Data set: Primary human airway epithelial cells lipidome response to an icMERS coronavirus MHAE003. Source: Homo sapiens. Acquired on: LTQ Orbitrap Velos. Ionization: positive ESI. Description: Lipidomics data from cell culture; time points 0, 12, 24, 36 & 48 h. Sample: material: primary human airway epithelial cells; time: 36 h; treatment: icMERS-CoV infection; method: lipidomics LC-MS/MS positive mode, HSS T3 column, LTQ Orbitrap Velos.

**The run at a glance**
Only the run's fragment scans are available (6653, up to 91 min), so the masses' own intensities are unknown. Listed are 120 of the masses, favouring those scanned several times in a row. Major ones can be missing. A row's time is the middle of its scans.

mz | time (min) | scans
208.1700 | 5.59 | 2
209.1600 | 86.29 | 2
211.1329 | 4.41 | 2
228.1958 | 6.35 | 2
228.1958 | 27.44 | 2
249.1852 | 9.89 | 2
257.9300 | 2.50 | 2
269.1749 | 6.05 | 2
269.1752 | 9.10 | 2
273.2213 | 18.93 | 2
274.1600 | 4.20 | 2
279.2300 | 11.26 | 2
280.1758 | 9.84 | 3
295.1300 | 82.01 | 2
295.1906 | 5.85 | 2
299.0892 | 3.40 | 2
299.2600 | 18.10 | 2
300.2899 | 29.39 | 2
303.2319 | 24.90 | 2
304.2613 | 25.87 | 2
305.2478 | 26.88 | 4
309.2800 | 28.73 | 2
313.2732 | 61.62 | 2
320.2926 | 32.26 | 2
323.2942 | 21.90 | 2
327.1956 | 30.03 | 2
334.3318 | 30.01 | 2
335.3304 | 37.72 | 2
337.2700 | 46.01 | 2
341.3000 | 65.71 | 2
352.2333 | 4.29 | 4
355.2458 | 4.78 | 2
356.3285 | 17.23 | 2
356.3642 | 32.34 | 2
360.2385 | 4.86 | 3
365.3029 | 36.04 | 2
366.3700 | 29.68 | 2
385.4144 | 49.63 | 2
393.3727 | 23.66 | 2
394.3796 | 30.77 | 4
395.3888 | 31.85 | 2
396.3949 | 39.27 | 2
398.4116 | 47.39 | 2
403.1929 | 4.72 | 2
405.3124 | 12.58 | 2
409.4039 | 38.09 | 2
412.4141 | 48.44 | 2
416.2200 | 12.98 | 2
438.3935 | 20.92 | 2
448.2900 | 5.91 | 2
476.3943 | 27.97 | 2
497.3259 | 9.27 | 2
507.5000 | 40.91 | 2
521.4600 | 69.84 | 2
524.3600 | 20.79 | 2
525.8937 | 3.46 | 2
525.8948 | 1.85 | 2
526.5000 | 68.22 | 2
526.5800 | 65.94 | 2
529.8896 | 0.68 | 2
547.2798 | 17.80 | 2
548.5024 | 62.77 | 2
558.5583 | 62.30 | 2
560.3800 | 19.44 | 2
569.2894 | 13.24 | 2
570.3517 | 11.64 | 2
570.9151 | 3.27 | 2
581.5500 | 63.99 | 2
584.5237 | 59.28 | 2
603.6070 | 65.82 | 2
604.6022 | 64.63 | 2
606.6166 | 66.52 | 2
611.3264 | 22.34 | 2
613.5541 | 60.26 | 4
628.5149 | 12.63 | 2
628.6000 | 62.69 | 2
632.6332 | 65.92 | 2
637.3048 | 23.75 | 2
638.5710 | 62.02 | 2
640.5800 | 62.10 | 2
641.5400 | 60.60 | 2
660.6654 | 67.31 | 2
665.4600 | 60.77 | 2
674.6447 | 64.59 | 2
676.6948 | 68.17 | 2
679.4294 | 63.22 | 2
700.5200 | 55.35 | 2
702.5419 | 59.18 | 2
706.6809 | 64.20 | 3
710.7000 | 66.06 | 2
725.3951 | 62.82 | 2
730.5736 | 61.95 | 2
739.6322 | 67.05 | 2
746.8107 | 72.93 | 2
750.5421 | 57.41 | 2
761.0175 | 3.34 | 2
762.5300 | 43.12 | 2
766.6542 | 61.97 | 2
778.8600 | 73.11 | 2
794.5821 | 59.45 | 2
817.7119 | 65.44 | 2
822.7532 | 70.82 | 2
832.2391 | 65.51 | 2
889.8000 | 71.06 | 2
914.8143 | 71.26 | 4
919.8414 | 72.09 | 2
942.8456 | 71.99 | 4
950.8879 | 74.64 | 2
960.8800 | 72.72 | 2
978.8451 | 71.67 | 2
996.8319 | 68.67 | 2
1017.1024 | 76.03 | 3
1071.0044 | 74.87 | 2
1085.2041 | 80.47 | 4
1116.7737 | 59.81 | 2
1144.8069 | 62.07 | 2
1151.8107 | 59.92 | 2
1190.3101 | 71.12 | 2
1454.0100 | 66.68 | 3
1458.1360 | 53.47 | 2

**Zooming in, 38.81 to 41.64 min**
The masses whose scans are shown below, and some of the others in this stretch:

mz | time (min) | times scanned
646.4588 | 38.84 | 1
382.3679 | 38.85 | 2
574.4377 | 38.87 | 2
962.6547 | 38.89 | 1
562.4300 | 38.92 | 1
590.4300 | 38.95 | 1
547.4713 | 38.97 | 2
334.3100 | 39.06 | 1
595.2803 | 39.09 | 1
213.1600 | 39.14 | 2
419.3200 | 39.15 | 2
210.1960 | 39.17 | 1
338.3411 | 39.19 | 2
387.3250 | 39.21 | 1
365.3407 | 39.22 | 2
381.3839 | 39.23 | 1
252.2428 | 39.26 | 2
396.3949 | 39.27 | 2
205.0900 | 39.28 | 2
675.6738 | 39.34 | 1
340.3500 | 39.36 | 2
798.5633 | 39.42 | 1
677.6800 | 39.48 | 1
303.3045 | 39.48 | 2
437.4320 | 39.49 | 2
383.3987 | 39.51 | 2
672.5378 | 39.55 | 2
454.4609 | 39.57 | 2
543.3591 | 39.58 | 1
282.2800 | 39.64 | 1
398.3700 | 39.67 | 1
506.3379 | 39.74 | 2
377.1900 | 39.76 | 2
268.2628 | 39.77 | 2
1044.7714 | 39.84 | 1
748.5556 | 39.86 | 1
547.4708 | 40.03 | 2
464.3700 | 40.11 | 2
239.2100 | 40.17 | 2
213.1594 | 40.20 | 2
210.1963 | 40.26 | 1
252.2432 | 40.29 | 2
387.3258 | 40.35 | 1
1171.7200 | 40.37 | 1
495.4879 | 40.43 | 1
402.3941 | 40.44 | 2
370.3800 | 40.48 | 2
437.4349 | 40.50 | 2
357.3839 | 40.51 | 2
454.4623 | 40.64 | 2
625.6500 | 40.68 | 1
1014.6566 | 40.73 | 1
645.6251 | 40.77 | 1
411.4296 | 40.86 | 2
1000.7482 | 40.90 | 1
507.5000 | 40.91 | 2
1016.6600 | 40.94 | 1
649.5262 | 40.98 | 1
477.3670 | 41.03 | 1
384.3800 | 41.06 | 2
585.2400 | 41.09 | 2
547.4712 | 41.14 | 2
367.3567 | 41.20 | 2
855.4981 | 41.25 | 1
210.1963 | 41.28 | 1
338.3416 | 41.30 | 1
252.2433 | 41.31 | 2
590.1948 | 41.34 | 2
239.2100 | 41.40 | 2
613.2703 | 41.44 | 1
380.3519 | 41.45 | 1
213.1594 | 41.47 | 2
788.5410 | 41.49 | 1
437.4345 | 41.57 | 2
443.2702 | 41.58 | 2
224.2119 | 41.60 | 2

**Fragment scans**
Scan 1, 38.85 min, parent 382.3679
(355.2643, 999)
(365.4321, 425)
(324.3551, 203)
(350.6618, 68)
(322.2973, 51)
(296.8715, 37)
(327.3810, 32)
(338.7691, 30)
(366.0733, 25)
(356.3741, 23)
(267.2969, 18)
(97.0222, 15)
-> Ion formula C24H48NO2+; adduct and structure open. A better scan would help confirm this. Some main peaks are unassigned, so the spectrum may be mixed.

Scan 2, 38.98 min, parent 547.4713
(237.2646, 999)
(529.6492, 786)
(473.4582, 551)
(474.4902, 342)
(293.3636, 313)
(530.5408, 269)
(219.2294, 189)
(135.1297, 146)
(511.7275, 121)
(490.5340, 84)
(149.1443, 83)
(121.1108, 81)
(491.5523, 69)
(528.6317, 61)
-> Ion formula C35H63O4+; adduct and structure open. A better scan would help confirm this.

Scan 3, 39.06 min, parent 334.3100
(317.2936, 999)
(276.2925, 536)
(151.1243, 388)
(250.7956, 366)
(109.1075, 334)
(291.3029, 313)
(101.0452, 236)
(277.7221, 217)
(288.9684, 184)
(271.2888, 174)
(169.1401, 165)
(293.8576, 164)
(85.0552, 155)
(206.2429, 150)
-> Best ion formula, uncertain: C22H40NO+. A better scan would help confirm this. Some main peaks are unassigned, so the spectrum may be mixed.

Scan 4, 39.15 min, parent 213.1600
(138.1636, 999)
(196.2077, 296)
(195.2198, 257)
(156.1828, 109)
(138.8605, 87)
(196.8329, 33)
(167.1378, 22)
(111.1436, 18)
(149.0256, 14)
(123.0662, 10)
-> Ion formula C11H21N2O2+; adduct and structure open. A better scan would help confirm this. Some main peaks are unassigned, so the spectrum may be mixed.

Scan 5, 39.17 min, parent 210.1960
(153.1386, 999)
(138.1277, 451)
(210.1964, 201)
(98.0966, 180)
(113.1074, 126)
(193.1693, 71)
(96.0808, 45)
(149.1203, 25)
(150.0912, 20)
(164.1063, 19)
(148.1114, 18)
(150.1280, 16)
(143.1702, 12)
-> Ion C12H24N3+, likely [M+H]+ of C12H23N3; structure open.
Annotated peaks:
  96.0808 C6H10N+
  98.0966 C6H12N+
  113.1074 C6H13N2+ loss of C6H11N
  138.1277 C9H16N+ loss of C3H8N2
  153.1386 C9H17N2+ loss of C3H7N
  193.1693 C12H21N2+ loss of NH3
  210.1964 precursor

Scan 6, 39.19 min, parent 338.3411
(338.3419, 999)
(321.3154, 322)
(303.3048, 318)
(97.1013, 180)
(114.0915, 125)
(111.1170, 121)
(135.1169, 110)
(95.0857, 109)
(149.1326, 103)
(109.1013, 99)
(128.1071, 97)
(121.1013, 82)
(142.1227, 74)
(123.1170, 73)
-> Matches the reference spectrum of FA 22:1 amide: C22H43NO, ion [M+H]+.
Annotated peaks:
  95.0857 C7H11+
  97.1013 C7H13+
  109.1013 C8H13+
  111.1170 C8H15+
  114.0915 C6H12NO+
  121.1013 C9H13+
  123.1170 C9H15+
  128.1071 C7H14NO+
  135.1169 C10H15+
  142.1227 C8H16NO+
  149.1326 C11H17+
  303.3048 C22H39+ loss of H2O + NH3
  321.3154 C22H41O+ loss of NH3
  338.3419 precursor

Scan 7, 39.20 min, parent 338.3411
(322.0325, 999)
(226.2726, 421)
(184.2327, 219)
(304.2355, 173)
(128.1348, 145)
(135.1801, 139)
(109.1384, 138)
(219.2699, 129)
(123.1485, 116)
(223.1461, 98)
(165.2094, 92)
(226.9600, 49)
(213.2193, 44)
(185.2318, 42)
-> Ion formula C22H44NO+; adduct and structure open. A better scan would help confirm this. Some main peaks are unassigned, so the spectrum may be mixed.

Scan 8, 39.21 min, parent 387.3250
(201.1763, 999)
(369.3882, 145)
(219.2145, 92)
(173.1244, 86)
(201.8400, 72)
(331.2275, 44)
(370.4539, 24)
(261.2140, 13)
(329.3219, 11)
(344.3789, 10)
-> Ion formula C24H44NaO2+; adduct and structure open. This ion alone may not settle the call. Some main peaks are unassigned, so the spectrum may be mixed.

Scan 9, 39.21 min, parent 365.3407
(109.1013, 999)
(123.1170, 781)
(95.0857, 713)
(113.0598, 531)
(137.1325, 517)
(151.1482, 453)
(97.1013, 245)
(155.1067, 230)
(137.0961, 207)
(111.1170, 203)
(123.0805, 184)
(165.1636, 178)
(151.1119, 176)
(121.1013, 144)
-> Ion formula C24H45O2+; adduct and structure open.
Annotated peaks:
  95.0857 C7H11+
  97.1013 C7H13+
  109.1013 C8H13+
  111.1170 C8H15+
  113.0598 C6H9O2+
  121.1013 C9H13+
  123.0805 C8H11O+
  123.1170 C9H15+
  137.0961 C9H13O+
  137.1325 C10H17+
  151.1119 C10H15O+
  151.1482 C11H19+
  155.1067 C9H15O2+
  165.1636 C12H21+

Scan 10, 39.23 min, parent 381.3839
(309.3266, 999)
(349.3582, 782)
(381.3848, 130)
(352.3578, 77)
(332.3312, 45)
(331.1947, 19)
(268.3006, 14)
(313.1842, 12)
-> Best ion formula, uncertain: C24H49N2O+. A better scan would help confirm this.
Annotated peaks:
  309.3266 C20H41N2+ loss of C4H8O
  332.3312 C23H42N+
  349.3582 C23H45N2+ loss of CH4O
  352.3578 C23H46NO+ loss of CH3N
  381.3848 precursor

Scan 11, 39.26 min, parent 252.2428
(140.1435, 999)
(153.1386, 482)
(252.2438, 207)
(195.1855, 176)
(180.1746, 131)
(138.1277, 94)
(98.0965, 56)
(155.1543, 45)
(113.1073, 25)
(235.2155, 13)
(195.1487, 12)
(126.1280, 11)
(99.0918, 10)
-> Ion C15H30N3+, likely [M+H]+ of C15H29N3; structure open.
Annotated peaks:
  98.0965 C6H12N+
  138.1277 C9H16N+
  140.1435 C9H18N+
  153.1386 C9H17N2+ loss of C6H13N
  155.1543 C9H19N2+ loss of C6H11N
  180.1746 C12H22N+ loss of C3H8N2
  195.1855 C12H23N2+ loss of C3H7N
  252.2438 precursor

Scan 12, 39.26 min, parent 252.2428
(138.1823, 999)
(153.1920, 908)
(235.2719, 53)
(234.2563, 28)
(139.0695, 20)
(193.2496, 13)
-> Ion formula C15H30N3+; adduct and structure open. A better scan would help confirm this. Some main peaks are unassigned, so the spectrum may be mixed.

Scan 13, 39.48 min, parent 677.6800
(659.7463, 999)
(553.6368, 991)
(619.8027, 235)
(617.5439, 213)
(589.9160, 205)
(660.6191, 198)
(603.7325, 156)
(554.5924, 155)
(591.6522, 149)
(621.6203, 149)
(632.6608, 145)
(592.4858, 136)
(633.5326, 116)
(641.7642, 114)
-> Precursor loses CH3NO to 632.6608, C4H8 to 621.6203. No formula scored well. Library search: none.

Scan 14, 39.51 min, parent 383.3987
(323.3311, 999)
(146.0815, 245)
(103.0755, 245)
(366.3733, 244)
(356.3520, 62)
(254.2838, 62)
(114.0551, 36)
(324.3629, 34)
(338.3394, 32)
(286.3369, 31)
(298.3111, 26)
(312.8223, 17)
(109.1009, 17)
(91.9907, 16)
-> Ion C24H51N2O+, likely [M+H]+ of C24H50N2O; structure open.
Annotated peaks:
  254.2838 C17H36N+
  323.3311 C22H43O+ loss of C2H8N2
  366.3733 C24H48NO+ loss of NH3

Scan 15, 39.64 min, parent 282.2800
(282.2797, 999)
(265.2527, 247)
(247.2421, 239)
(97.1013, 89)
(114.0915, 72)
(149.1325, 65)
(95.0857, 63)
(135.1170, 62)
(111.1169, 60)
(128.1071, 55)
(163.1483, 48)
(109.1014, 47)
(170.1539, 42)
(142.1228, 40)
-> C18H35NO, seen as [M+H]+: FA 18:1 amide.
Annotated peaks:
  95.0857 C7H11+
  97.1013 C7H13+
  109.1014 C8H13+
  111.1169 C8H15+
  114.0915 C6H12NO+
  128.1071 C7H14NO+
  135.1170 C10H15+
  142.1228 C8H16NO+
  149.1325 C11H17+
  170.1539 C10H20NO+
  247.2421 C18H31+ loss of H2O + NH3
  265.2527 C18H33O+ loss of NH3
  282.2797 precursor

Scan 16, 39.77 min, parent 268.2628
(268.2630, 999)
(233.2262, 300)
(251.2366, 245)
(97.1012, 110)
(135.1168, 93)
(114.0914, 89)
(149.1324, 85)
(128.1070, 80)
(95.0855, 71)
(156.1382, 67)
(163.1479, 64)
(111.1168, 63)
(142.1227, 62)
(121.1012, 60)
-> Ion formula C17H34NO+; adduct and structure open.
Annotated peaks:
  95.0855 C7H11+
  97.1012 C7H13+
  111.1168 C8H15+
  114.0914 C6H12NO+
  121.1012 C9H13+
  128.1070 C7H14NO+
  135.1168 C10H15+
  142.1227 C8H16NO+
  156.1382 C9H18NO+
  233.2262 C17H29+ loss of H2O + NH3
  251.2366 C17H31O+ loss of NH3
  268.2630 precursor

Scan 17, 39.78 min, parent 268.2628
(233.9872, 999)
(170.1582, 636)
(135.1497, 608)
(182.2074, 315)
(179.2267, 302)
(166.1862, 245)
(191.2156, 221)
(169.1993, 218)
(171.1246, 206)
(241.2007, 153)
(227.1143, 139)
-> Ion formula C17H34NO+; adduct and structure open. A better scan would help confirm this. Some main peaks are unassigned, so the spectrum may be mixed.

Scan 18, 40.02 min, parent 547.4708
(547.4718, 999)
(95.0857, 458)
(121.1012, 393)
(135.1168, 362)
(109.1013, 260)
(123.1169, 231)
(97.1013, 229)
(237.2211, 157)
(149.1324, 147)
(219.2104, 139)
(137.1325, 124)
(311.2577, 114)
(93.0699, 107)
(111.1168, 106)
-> Ion C35H63O4+, likely [M+H-H2O]+ of C35H64O5; structure open. Class: Glycerolipids.
Annotated peaks:
  93.0699 C7H9+
  95.0857 C7H11+
  97.1013 C7H13+
  109.1013 C8H13+
  111.1168 C8H15+
  121.1012 C9H13+
  123.1169 C9H15+
  135.1168 C10H15+
  137.1325 C10H17+
  149.1324 C11H17+
  219.2104 C16H27+
  237.2211 C16H29O+
  311.2577 C19H35O3+
  547.4718 precursor

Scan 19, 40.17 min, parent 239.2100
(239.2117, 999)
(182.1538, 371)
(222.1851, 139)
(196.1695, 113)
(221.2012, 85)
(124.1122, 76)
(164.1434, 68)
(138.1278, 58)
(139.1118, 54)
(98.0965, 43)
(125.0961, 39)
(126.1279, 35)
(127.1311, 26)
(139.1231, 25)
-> Ion formula C14H27N2O+; adduct and structure open.
Annotated peaks:
  98.0965 C6H12N+
  124.1122 C8H14N+
  125.0961 C8H13O+
  126.1279 C8H16N+
  138.1278 C9H16N+
  139.1118 C9H15O+
  139.1231 C8H15N2+
  164.1434 C11H18N+ loss of C3H9NO
  182.1538 C11H20NO+ loss of C3H7N
  196.1695 C12H22NO+ loss of C2H5N
  221.2012 C14H25N2+ loss of H2O
  222.1851 C14H24NO+ loss of NH3
  239.2117 precursor

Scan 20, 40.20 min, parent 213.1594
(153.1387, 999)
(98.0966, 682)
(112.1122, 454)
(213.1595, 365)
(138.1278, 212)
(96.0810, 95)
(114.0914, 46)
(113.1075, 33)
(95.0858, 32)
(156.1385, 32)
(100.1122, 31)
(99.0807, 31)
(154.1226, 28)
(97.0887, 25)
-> Ion C11H21N2O2+, likely [M+H]+ of C11H20N2O2; structure open.
Annotated peaks:
  96.0810 C6H10N+
  98.0966 C6H12N+
  112.1122 C7H14N+
  114.0914 C6H12NO+ loss of C5H9NO
  138.1278 C9H16N+ loss of C2H5NO2
  153.1387 C9H17N2+ loss of C2H4O2
  213.1595 precursor

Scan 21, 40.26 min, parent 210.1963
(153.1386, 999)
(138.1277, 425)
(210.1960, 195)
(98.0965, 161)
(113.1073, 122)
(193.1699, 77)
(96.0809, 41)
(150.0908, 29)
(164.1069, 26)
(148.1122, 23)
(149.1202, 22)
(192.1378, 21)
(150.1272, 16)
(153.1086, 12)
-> Ion C12H24N3+, likely [M+H]+ of C12H23N3; structure open.
Annotated peaks:
  96.0809 C6H10N+
  98.0965 C6H12N+
  113.1073 C6H13N2+ loss of C6H11N
  138.1277 C9H16N+ loss of C3H8N2
  153.1386 C9H17N2+ loss of C3H7N
  193.1699 C12H21N2+ loss of NH3
  210.1960 precursor

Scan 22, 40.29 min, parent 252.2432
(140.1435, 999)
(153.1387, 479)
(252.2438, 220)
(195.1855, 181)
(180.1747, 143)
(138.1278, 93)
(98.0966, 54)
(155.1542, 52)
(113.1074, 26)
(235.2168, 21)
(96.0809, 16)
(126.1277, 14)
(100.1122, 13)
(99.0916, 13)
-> Ion C15H30N3+, likely [M+H]+ of C15H29N3; structure open.
Annotated peaks:
  98.0966 C6H12N+
  138.1278 C9H16N+
  140.1435 C9H18N+
  153.1387 C9H17N2+ loss of C6H13N
  155.1542 C9H19N2+ loss of C6H11N
  180.1747 C12H22N+ loss of C3H8N2
  195.1855 C12H23N2+ loss of C3H7N
  252.2438 precursor

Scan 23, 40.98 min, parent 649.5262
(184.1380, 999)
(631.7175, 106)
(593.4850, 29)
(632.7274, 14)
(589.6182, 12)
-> Ion C35H74N2O6P+, likely [M+H]+ of C35H73N2O6P; structure open. A better scan would help confirm this.

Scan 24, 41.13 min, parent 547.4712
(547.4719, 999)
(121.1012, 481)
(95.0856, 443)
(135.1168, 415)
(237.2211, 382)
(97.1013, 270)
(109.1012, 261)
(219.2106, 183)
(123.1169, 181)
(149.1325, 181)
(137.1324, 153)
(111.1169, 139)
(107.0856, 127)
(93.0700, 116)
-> Ion C35H63O4+, likely [M+H-H2O]+ of C35H64O5; structure open.
Annotated peaks:
  93.0700 C7H9+
  95.0856 C7H11+
  97.1013 C7H13+
  107.0856 C8H11+
  109.1012 C8H13+
  111.1169 C8H15+
  121.1012 C9H13+
  123.1169 C9H15+
  135.1168 C10H15+
  137.1324 C10H17+
  149.1325 C11H17+
  219.2106 C16H27+
  237.2211 C16H29O+
  547.4719 precursor

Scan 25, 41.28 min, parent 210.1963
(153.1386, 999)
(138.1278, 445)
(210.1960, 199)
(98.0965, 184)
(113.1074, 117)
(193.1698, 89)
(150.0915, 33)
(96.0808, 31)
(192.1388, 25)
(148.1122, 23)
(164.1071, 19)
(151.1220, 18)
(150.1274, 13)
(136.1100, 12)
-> Ion C12H24N3+, likely [M+H]+ of C12H23N3; structure open.
Annotated peaks:
  98.0965 C6H12N+
  113.1074 C6H13N2+ loss of C6H11N
  138.1278 C9H16N+ loss of C3H8N2
  153.1386 C9H17N2+ loss of C3H7N
  193.1698 C12H21N2+ loss of NH3
  210.1960 precursor

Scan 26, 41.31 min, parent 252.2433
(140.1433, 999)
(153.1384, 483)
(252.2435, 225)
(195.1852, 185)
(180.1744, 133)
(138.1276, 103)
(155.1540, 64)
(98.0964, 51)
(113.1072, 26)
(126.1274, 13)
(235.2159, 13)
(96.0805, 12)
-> Ion C15H30N3+, likely [M+H]+ of C15H29N3; structure open.
Annotated peaks:
  98.0964 C6H12N+
  138.1276 C9H16N+
  140.1433 C9H18N+
  153.1384 C9H17N2+ loss of C6H13N
  155.1540 C9H19N2+ loss of C6H11N
  180.1744 C12H22N+ loss of C3H8N2
  195.1852 C12H23N2+ loss of C3H7N
  252.2435 precursor

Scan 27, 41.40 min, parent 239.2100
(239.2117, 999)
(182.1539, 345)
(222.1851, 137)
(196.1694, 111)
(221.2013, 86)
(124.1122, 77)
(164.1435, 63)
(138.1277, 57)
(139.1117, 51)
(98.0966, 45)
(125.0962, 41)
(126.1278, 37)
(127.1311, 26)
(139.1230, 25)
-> Ion formula C14H27N2O+; adduct and structure open.
Annotated peaks:
  98.0966 C6H12N+
  124.1122 C8H14N+
  125.0962 C8H13O+
  126.1278 C8H16N+
  138.1277 C9H16N+
  139.1117 C9H15O+
  139.1230 C8H15N2+
  164.1435 C11H18N+ loss of C3H9NO
  182.1539 C11H20NO+ loss of C3H7N
  196.1694 C12H22NO+ loss of C2H5N
  221.2013 C14H25N2+ loss of H2O
  222.1851 C14H24NO+ loss of NH3
  239.2117 precursor

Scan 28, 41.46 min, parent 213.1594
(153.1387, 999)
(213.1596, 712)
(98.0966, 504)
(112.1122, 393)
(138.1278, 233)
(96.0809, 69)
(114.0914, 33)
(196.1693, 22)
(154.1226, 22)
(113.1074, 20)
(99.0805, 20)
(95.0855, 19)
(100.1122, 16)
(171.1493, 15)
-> Ion C11H21N2O2+, likely [M+H]+ of C11H20N2O2; structure open.
Annotated peaks:
  96.0809 C6H10N+
  98.0966 C6H12N+
  112.1122 C7H14N+
  138.1278 C9H16N+ loss of C2H5NO2
  153.1387 C9H17N2+ loss of C2H4O2
  213.1596 precursor

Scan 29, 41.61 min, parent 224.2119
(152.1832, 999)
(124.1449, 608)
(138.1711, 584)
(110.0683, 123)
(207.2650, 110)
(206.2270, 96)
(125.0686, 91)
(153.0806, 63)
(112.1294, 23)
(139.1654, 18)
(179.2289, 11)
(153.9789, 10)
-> Ion formula C13H26N3+; adduct and structure open. A better scan would help confirm this. Some main peaks are unassigned, so the spectrum may be mixed.

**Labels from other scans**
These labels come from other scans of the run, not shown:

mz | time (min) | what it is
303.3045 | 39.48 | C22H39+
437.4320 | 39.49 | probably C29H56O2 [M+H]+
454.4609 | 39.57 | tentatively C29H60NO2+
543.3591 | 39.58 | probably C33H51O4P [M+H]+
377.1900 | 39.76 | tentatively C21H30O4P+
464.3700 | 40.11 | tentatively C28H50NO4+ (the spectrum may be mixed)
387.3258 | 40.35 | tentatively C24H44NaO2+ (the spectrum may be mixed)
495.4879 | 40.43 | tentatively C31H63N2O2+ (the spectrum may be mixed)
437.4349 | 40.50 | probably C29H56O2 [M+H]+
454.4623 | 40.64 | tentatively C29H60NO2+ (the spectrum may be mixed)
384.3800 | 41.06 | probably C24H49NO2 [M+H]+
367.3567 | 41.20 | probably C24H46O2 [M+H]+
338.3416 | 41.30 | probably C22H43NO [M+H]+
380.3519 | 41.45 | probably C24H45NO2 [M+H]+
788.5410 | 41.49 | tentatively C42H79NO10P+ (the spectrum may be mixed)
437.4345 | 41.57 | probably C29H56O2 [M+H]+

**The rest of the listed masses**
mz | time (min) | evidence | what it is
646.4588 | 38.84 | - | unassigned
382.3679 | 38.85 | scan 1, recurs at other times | probably C24H48NO2+ (the spectrum may be mixed) (perhaps background, or a peak's tail)
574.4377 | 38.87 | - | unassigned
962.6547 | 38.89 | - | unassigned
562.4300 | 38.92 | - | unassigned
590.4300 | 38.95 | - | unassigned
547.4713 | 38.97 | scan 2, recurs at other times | probably C35H63O4+ (perhaps background, or a peak's tail)
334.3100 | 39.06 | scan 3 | tentatively C22H40NO+ (the spectrum may be mixed)
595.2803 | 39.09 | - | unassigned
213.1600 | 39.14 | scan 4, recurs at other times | probably C11H21N2O2+ (the spectrum may be mixed) (perhaps background, or a peak's tail)
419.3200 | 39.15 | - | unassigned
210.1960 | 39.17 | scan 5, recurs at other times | probably C12H23N3 [M+H]+ (perhaps background, or a peak's tail)
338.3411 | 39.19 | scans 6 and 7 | putatively FA 22:1 amide, C22H43NO [M+H]+, usually a lab contaminant
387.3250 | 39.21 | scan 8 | probably C24H44NaO2+ (the spectrum may be mixed)
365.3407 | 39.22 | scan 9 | C24H45O2+
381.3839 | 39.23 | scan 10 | tentatively C24H49N2O+
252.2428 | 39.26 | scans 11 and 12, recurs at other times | probably C15H29N3 [M+H]+ (perhaps background, or a peak's tail)
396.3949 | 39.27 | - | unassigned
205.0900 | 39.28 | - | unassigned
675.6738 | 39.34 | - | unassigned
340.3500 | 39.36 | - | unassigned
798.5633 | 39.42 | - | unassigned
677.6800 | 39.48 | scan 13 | unassigned
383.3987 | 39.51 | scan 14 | probably C24H50N2O [M+H]+
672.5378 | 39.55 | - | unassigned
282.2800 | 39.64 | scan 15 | putatively FA 18:1 amide, C18H35NO [M+H]+, usually a lab contaminant
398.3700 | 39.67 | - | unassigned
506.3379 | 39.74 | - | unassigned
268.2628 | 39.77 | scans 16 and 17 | C17H34NO+
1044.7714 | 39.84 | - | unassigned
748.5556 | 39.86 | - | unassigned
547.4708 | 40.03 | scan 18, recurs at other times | probably C35H64O5 [M+H-H2O]+ (perhaps background, or a peak's tail)
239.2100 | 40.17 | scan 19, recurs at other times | C14H27N2O+ (perhaps background, or a peak's tail)
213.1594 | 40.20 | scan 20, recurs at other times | probably C11H20N2O2 [M+H]+ (perhaps background, or a peak's tail)
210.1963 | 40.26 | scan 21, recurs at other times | probably C12H23N3 [M+H]+ (perhaps background, or a peak's tail)
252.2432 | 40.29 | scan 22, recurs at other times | probably C15H29N3 [M+H]+ (perhaps background, or a peak's tail)
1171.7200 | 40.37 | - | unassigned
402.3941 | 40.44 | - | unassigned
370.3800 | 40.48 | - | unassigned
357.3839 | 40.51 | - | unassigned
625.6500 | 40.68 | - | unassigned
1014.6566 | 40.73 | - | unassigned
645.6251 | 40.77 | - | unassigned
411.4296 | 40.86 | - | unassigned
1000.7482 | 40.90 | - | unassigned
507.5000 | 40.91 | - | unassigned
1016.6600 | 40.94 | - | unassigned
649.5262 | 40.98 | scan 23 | probably C35H73N2O6P [M+H]+
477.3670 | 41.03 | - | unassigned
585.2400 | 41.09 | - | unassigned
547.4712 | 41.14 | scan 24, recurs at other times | probably C35H64O5 [M+H-H2O]+ (perhaps background, or a peak's tail)
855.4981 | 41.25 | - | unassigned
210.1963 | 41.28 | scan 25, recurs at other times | probably C12H23N3 [M+H]+ (perhaps background, or a peak's tail)
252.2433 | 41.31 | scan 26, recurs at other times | probably C15H29N3 [M+H]+ (perhaps background, or a peak's tail)
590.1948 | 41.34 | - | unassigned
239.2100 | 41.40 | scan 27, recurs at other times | C14H27N2O+ (perhaps background, or a peak's tail)
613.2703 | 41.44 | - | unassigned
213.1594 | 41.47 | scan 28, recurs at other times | probably C11H20N2O2 [M+H]+ (perhaps background, or a peak's tail)
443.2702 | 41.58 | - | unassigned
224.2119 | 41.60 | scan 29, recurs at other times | probably C13H26N3+ (the spectrum may be mixed) (perhaps background, or a peak's tail)